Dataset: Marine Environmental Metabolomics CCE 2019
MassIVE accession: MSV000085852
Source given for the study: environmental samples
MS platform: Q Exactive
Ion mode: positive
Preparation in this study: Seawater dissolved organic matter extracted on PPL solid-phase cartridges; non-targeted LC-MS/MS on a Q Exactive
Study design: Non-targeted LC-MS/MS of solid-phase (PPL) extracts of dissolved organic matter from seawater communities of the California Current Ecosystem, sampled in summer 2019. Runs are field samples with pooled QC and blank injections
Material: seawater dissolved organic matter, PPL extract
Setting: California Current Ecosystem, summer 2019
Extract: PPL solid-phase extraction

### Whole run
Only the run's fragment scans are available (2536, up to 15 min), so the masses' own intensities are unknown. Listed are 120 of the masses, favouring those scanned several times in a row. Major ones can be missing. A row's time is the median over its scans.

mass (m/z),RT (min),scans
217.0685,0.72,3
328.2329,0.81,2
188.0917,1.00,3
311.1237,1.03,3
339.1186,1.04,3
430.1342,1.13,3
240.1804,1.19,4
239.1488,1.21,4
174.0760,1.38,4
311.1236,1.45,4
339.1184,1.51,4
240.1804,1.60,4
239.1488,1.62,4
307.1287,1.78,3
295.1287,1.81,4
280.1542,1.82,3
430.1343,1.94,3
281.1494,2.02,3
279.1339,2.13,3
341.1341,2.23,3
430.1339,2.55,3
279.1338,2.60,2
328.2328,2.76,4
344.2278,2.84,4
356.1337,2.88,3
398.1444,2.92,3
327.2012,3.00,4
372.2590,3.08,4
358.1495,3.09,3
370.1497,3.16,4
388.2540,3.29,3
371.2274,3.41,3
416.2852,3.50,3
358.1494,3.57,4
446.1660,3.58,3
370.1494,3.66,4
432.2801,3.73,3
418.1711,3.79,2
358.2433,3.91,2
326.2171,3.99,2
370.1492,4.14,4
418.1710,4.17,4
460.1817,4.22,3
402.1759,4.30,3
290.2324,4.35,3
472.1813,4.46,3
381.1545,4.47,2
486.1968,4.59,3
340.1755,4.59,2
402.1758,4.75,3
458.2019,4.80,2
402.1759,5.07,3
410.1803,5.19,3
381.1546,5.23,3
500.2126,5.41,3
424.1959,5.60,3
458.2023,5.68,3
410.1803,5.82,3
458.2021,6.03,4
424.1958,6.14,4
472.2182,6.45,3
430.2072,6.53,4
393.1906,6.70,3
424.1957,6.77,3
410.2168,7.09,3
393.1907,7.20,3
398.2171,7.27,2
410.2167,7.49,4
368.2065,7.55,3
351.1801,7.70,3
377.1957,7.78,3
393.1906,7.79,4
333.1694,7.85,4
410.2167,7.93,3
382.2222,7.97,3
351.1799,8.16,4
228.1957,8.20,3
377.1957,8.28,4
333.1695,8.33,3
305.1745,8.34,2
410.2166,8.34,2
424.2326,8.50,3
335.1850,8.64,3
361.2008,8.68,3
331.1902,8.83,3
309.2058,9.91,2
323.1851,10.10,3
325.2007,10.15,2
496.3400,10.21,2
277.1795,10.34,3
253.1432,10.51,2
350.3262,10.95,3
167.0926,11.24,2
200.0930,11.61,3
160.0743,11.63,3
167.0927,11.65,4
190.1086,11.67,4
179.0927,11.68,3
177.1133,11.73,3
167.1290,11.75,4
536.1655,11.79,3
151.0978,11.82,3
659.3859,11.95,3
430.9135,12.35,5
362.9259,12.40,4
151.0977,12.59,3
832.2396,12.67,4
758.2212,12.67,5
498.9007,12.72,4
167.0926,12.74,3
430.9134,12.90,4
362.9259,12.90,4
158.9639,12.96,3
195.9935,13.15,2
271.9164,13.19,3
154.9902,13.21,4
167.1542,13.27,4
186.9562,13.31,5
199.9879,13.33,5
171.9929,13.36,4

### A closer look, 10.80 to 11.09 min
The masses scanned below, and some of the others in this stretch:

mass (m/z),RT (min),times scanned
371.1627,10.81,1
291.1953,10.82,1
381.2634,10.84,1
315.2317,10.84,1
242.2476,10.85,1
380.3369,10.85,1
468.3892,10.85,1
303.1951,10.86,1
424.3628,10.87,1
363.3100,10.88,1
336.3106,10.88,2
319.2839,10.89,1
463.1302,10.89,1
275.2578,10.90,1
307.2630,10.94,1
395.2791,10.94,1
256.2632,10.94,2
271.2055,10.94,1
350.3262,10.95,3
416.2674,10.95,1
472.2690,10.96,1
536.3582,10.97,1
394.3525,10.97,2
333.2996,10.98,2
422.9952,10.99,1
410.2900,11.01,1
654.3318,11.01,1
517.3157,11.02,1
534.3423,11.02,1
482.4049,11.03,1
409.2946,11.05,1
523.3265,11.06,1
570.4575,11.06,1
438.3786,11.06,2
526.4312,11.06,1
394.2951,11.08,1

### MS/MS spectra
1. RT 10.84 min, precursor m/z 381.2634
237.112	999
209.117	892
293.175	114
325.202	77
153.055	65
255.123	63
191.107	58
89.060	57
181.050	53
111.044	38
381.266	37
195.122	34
Likely formula C22H36O5 ([M+H]+, ion C22H37O5+).
Fragment ions:
- m/z 153.055 C8H9O3+
- m/z 181.050 C9H9O4+
- m/z 191.107 C12H15O2+
- m/z 209.117 C12H17O3+
- m/z 237.112 C13H17O4+
- m/z 255.123 C13H19O5+
- m/z 293.175 C17H25O4+ (C5H12O lost)
- m/z 325.202 C18H29O5+ (C4H8 lost)
- m/z 381.266 precursor

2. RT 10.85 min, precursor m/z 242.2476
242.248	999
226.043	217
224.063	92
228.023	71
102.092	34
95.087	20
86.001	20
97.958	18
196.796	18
Likely formula C15H31NO ([M+H]+, ion C15H32NO+).

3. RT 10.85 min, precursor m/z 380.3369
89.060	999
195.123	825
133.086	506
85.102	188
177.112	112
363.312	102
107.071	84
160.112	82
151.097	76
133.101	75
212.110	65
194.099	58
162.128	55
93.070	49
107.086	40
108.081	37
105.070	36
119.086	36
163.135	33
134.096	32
Likely 3,6,9,12-Tetraoxatetracosan-1-ol, CCCCCCCCCCCCOCCOCCOCCOCCO or a close isomer (C20H42O5, [M+NH4]+). Class: Organooxygen compounds.
Fragment ions:
- m/z 85.102 C6H13+
- m/z 93.070 C7H9+
- m/z 107.071 C4H11O3+
- m/z 133.101 C10H13+
- m/z 151.097 C6H15O4+
- m/z 162.128 C11H16N+
- m/z 195.123 C8H19O5+
- m/z 363.312 C20H43O5+ (NH3 lost)

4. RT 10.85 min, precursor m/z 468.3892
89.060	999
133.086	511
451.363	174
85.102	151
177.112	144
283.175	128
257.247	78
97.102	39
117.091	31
Likely formula C24H50O7 ([M+NH4]+, ion C24H54NO7+). Class: Organooxygen compounds.
Fragment ions:
- m/z 85.102 C6H13+
- m/z 257.247 C16H33O2+
- m/z 283.175 C12H27O7+
- m/z 451.363 C24H51O7+ (NH3 lost)
Possible structures for C24H50O7 [M+NH4]+ (probability):
- Hexaethylene glycol monododecyl ether, CCCCCCCCCCCCOCCOCCOCCOCCOCCOCCO 0.38
- CCCCCCCCCCC(C)OCCOCCOCCOCCOCCOCCO (in silico) 0.05
- something else 0.57

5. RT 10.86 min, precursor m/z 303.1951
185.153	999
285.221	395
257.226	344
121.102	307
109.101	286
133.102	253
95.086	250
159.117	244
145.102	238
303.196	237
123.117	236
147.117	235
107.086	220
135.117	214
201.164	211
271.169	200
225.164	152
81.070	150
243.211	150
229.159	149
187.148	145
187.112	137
Tentative composition C19H27O3+.
Fragment ions:
- m/z 81.070 C6H9+
- m/z 95.086 C7H11+
- m/z 107.086 C8H11+
- m/z 109.101 C8H13+
- m/z 121.102 C9H13+
- m/z 123.117 C9H15+
- m/z 133.102 C10H13+
- m/z 135.117 C10H15+
- m/z 145.102 C11H13+
- m/z 147.117 C11H15+
- m/z 159.117 C12H15+
- m/z 185.153 C11H21O2+
- m/z 187.112 C13H15O+
- m/z 201.164 C15H21+
- m/z 225.164 C17H21+ (C2H6O3 lost)
- m/z 229.159 C16H21O+ (C3H6O2 lost)
- m/z 271.169 C18H23O2+ (CH4O lost)
- m/z 303.196 precursor

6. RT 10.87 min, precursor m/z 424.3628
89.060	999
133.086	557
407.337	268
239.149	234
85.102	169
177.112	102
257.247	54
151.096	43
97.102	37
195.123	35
Likely Laureth-5, CCCCCCCCCCCCOCCOCCOCCOCCOCCO or a close isomer (C22H46O6, [M+NH4]+). Class: Organooxygen compounds.
Fragment ions:
- m/z 85.102 C6H13+
- m/z 151.096 C6H15O4+
- m/z 239.149 C10H23O6+
- m/z 407.337 C22H47O6+ (NH3 lost)

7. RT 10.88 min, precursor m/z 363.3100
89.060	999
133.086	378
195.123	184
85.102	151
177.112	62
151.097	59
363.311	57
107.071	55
Elutes with scan 3, and the two masses fit one molecule, C20H42O5, as [M+NH4]+ there and [M+H]+ here. [M+H]+ of C20H42O5; a weak lead is 3,6,9,12-Tetraoxatetracosan-1-ol, CCCCCCCCCCCCOCCOCCOCCOCCO or something close to it. Class: Organooxygen compounds.
Fragment ions:
- m/z 85.102 C6H13+
- m/z 107.071 C4H11O3+
- m/z 151.097 C6H15O4+
- m/z 195.123 C8H19O5+
- m/z 363.311 precursor
Possible structures for C20H42O5 [M+H]+ (probability):
- 3,6,9,12-Tetraoxatetracosan-1-ol, CCCCCCCCCCCCOCCOCCOCCOCCO 0.30
- 2-[2-[2-[2-(3-methylundecoxy)ethoxy]ethoxy]ethoxy]ethanol, CCCCCCCCC(C)CCOCCOCCOCCOCCO 0.03
- something else 0.67

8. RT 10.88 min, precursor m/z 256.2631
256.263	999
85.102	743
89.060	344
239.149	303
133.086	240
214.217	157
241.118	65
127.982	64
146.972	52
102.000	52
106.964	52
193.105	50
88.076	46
The ion is C16H34NO+. A better scan would help confirm this.
Fragment ions:
- m/z 85.102 C6H13+
- m/z 88.076 C4H10NO+
- m/z 214.217 C13H28NO+ (C3H6 lost)
- m/z 256.263 precursor

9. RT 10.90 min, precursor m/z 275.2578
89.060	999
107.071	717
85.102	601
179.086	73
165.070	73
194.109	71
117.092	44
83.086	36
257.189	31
Likely 2-(2-dodecoxyethoxy)ethanol, CCCCCCCCCCCCOCCOCCO or a close isomer (C16H34O3, [M+H]+). Class: Organooxygen compounds.
Fragment ions:
- m/z 85.102 C6H13+
- m/z 107.071 C4H11O3+
- m/z 117.092 C6H13O2+

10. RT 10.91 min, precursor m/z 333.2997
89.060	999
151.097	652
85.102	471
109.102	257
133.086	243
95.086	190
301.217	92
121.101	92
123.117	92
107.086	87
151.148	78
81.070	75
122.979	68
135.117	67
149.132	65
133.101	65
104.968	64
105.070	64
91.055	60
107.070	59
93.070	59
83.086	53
[M+H]+ of C19H40O4; a weak lead is 2-[2-(2-tridecoxyethoxy)ethoxy]ethanol, CCCCCCCCCCCCCOCCOCCOCCO or something close to it. Class: Organooxygen compounds.
Fragment ions:
- m/z 81.070 C6H9+
- m/z 83.086 C6H11+
- m/z 85.102 C6H13+
- m/z 91.055 C7H7+
- m/z 93.070 C7H9+
- m/z 95.086 C7H11+
- m/z 105.070 C8H9+
- m/z 107.070 C4H11O3+
- m/z 107.086 C8H11+
- m/z 109.102 C8H13+
- m/z 121.101 C9H13+
- m/z 123.117 C9H15+
- m/z 133.101 C10H13+
- m/z 135.117 C10H15+
- m/z 149.132 C11H17+
- m/z 151.097 C6H15O4+
- m/z 151.148 C11H19+
Possible structures for C19H40O4 [M+H]+ (probability):
- 2-[2-(2-tridecoxyethoxy)ethoxy]ethanol, CCCCCCCCCCCCCOCCOCCOCCO 0.17
- something else 0.83

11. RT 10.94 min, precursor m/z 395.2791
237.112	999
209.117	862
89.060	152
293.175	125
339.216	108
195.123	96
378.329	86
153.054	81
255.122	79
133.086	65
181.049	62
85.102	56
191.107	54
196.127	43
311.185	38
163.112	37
Likely formula C23H38O5 ([M+H]+, ion C23H39O5+).
Fragment ions:
- m/z 85.102 C6H13+
- m/z 153.054 C8H9O3+
- m/z 181.049 C9H9O4+
- m/z 191.107 C12H15O2+
- m/z 195.123 C8H19O5+
- m/z 209.117 C12H17O3+
- m/z 237.112 C13H17O4+
- m/z 293.175 C17H25O4+

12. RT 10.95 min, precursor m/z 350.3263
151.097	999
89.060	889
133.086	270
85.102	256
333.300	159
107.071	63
Elutes with scan 10, and together they fit one molecule, C19H40O4, as [M+H]+ there and [M+NH4]+ here. [M+NH4]+ of C19H40O4; a weak lead is 2-[2-(2-tridecoxyethoxy)ethoxy]ethanol, CCCCCCCCCCCCCOCCOCCOCCO or something close to it. Class: Organooxygen compounds.
Fragment ions:
- m/z 85.102 C6H13+
- m/z 107.071 C4H11O3+
- m/z 151.097 C6H15O4+
- m/z 333.300 C19H41O4+ (NH3 lost)

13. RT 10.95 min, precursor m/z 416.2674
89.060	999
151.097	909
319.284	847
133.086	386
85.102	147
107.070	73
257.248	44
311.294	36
[M+NH4]+ of C18H38O7S; a weak lead is 2-[2-(2-dodecoxyethoxy)ethoxy]ethyl hydrogen sulfate, CCCCCCCCCCCCOCCOCCOCCOS(=O)(=O)O or something close to it. Class: Organic sulfuric acids and derivatives.
Fragment ions:
- m/z 85.102 C6H13+
- m/z 89.060 C4H9O2+
- m/z 107.070 C4H11O3+
- m/z 133.086 C6H13O3+
- m/z 151.097 C6H15O4+
- m/z 257.248 C16H33O2+
- m/z 319.284 C18H39O4+ (H3NO3S lost)

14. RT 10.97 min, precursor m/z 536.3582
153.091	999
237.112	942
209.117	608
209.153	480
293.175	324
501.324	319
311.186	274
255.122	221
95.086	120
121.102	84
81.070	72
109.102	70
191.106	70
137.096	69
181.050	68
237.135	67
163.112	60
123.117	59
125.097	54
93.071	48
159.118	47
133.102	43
Likely formula C30H46O7 ([M+NH4]+, ion C30H50NO7+).
Fragment ions:
- m/z 81.070 C6H9+
- m/z 93.071 C7H9+
- m/z 95.086 C7H11+
- m/z 109.102 C8H13+
- m/z 121.102 C9H13+
- m/z 123.117 C9H15+
- m/z 125.097 C8H13O+
- m/z 133.102 C10H13+
- m/z 137.096 C9H13O+
- m/z 153.091 C9H13O2+
- m/z 159.118 C12H15+
- m/z 163.112 C11H15O+
- m/z 181.050 C9H9O4+
- m/z 209.117 C12H17O3+
- m/z 209.153 C13H21O2+
- m/z 237.112 C13H17O4+
- m/z 293.175 C17H25O4+
- m/z 311.186 C17H27O5+
- m/z 501.324 C30H45O6+ (H2O + NH3 lost)

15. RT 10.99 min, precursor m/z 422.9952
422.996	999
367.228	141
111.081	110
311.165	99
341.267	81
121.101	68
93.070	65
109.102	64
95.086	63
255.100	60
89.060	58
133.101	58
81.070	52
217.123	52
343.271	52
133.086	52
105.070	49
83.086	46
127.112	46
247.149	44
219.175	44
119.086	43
Low-mass fragments fit 133.101 C10H13+, 127.112 C8H15O+, 121.101 C9H13+, 119.086 C9H11+, 111.081 C7H11O+, 109.102 C8H13+, 105.070 C8H9+, 95.086 C7H11+, 93.070 C7H9+, 89.060 C4H9O2+, 83.086 C6H11+, 81.070 C6H9+. Commonly read as 89.060 (polyethylene glycol unit), though other structures fit.

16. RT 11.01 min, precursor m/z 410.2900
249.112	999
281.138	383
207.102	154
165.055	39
Tentative composition C23H40NO5+. A better scan would help confirm this. Some main peaks are unassigned, so the spectrum may be mixed.

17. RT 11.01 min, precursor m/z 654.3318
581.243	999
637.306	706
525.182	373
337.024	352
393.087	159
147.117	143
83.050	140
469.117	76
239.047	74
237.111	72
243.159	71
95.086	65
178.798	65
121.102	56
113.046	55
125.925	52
[M+NH4]+ of C33H50O8P2; best candidate, uncertain: CC(C)(C)c1ccc(OP2(=O)OCC3(CO2)COP(=O)(Oc2ccc(C(C)(C)C)cc2C(C)(C)C)OC3)c(C(C)(C)C)c1. Class: Organic phosphoric acids and derivatives.
Fragment ions:
- m/z 83.050 C5H7O+
- m/z 95.086 C7H11+
- m/z 121.102 C9H13+
- m/z 147.117 C11H15+
- m/z 239.047 C11H12O4P+
- m/z 243.159 C13H23O4+
- m/z 337.024 C11H15O8P2+
- m/z 393.087 C15H23O8P2+
- m/z 525.182 C25H35O8P2+
- m/z 581.243 C29H43O8P2+ (C4H11N lost)
- m/z 637.306 C33H51O8P2+ (NH3 lost)
Possible structures for C33H50O8P2 [M+NH4]+ (probability):
- CC(C)(C)c1ccc(OP2(=O)OCC3(CO2)COP(=O)(Oc2ccc(C(C)(C)C)cc2C(C)(C)C)OC3)c(C(C)(C)C)c1 0.66
- something else 0.34

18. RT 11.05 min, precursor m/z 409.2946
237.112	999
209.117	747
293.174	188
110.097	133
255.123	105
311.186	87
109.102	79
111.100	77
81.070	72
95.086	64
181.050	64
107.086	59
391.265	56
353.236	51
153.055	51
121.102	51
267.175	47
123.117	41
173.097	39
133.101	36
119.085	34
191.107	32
Tentative composition C24H41O5+. Another ion of the same compound would help confirm this.
Fragment ions:
- m/z 81.070 C6H9+
- m/z 95.086 C7H11+
- m/z 107.086 C8H11+
- m/z 109.102 C8H13+
- m/z 121.102 C9H13+
- m/z 123.117 C9H15+
- m/z 153.055 C8H9O3+
- m/z 181.050 C9H9O4+
- m/z 209.117 C12H17O3+
- m/z 237.112 C13H17O4+
- m/z 255.123 C13H19O5+
- m/z 293.174 C17H25O4+
- m/z 311.186 C17H27O5+ (C7H14 lost)

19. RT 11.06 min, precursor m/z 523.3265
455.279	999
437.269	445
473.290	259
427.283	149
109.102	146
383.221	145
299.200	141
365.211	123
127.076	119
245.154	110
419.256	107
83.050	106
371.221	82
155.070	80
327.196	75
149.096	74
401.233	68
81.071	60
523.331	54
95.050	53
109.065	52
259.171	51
Likely formula C29H46O8 ([M+H]+, ion C29H47O8+).
Fragment ions:
- m/z 81.071 C6H9+
- m/z 83.050 C5H7O+
- m/z 95.050 C6H7O+
- m/z 109.065 C7H9O+
- m/z 109.102 C8H13+
- m/z 127.076 C7H11O2+
- m/z 149.096 C10H13O+
- m/z 155.070 C8H11O3+
- m/z 245.154 C16H21O2+
- m/z 259.171 C17H23O2+
- m/z 299.200 C20H27O2+
- m/z 437.269 C28H37O4+
- m/z 455.279 C28H39O5+
- m/z 473.290 C28H41O6+
- m/z 523.331 precursor

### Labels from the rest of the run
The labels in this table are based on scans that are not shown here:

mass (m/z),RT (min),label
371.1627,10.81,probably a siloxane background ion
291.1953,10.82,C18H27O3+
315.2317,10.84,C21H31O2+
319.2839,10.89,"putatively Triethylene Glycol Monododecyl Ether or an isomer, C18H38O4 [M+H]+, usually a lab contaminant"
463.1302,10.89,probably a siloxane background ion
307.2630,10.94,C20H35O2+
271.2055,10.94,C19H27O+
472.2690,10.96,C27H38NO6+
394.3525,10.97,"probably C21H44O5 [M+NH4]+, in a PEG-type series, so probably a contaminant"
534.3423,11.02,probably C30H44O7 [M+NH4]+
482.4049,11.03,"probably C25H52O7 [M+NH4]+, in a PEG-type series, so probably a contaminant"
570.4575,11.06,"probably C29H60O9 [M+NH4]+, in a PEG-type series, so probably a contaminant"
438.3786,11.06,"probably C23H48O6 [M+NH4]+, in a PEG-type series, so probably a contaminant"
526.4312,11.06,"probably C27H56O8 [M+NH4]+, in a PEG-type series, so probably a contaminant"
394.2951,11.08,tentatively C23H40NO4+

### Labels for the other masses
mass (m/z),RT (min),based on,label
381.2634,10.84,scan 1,probably C22H36O5 [M+H]+
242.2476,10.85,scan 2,probably C15H31NO [M+H]+
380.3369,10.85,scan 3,"likely 3,6,9,12-Tetraoxatetracosan-1-ol or an isomer, C20H42O5 [M+NH4]+, usually a lab contaminant"
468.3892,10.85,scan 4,probably C24H50O7 [M+NH4]+
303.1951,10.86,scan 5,tentatively C19H27O3+
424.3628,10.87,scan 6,"likely Laureth-5 or an isomer, C22H46O6 [M+NH4]+, usually a lab contaminant"
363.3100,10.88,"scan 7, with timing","probably [M+H]+ of the molecule that gives 380.3369 (likely 3,6,9,12-Tetraoxatetracosan-1-ol or an isomer), usually a lab contaminant"
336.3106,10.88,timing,"probably [M+NH4]+ of the molecule that gives 319.2839 (putatively Triethylene Glycol Monododecyl Ether or an isomer), usually a lab contaminant"
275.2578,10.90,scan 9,"likely 2-(2-dodecoxyethoxy)ethanol or an isomer, C16H34O3 [M+H]+, usually a lab contaminant"
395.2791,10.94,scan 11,probably C23H38O5 [M+H]+
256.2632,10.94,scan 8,probably C16H34NO+
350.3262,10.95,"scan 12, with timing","probably [M+NH4]+ of the molecule that gives 333.2996 (tentatively 2-[2-(2-tridecoxyethoxy)ethoxy]ethanol or an isomer), usually a lab contaminant"
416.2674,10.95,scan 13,"tentatively 2-[2-(2-dodecoxyethoxy)ethoxy]ethyl hydrogen sulfate or an isomer, C18H38O7S [M+NH4]+, usually a lab contaminant"
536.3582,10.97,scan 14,probably C30H46O7 [M+NH4]+
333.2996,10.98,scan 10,"tentatively 2-[2-(2-tridecoxyethoxy)ethoxy]ethanol or an isomer, C19H40O4 [M+H]+, usually a lab contaminant"
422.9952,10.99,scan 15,no label
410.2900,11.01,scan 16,tentatively C23H40NO5+ (the spectrum may be mixed)
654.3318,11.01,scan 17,"tentatively CC(C)(C)c1ccc(OP2(=O)OCC3(CO2)COP(=O)(Oc2ccc(C(C)(C)C)cc2C(C)(C)C)OC3)c(C(C)(C)C)c1, C33H50O8P2 [M+NH4]+, usually a lab contaminant"
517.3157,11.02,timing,probably [M+H]+ of the molecule that gives 534.3423 (C30H44O7)
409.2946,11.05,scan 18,tentatively C24H41O5+
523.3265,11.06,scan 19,probably C29H46O8 [M+H]+

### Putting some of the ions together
- At 10.85 min, 2 masses probably come from one molecule, likely 3,6,9,12-Tetraoxatetracosan-1-ol or an isomer (C20H42O5), usually a lab contaminant: 380.3369 [M+NH4]+ and 363.3100 [M+H]+.
- At 10.89 min, 2 masses probably come from one molecule, putatively Triethylene Glycol Monododecyl Ether or an isomer (C18H38O4), usually a lab contaminant: 319.2839 [M+H]+ and 336.3106 [M+NH4]+.
- At 10.98 min, 2 masses probably come from one molecule, tentatively 2-[2-(2-tridecoxyethoxy)ethoxy]ethanol or an isomer (C19H40O4), usually a lab contaminant: 333.2996 [M+H]+ and 350.3262 [M+NH4]+.
- At 11.02 min, 2 masses probably come from one molecule, C30H44O7: 534.3423 [M+NH4]+ and 517.3157 [M+H]+.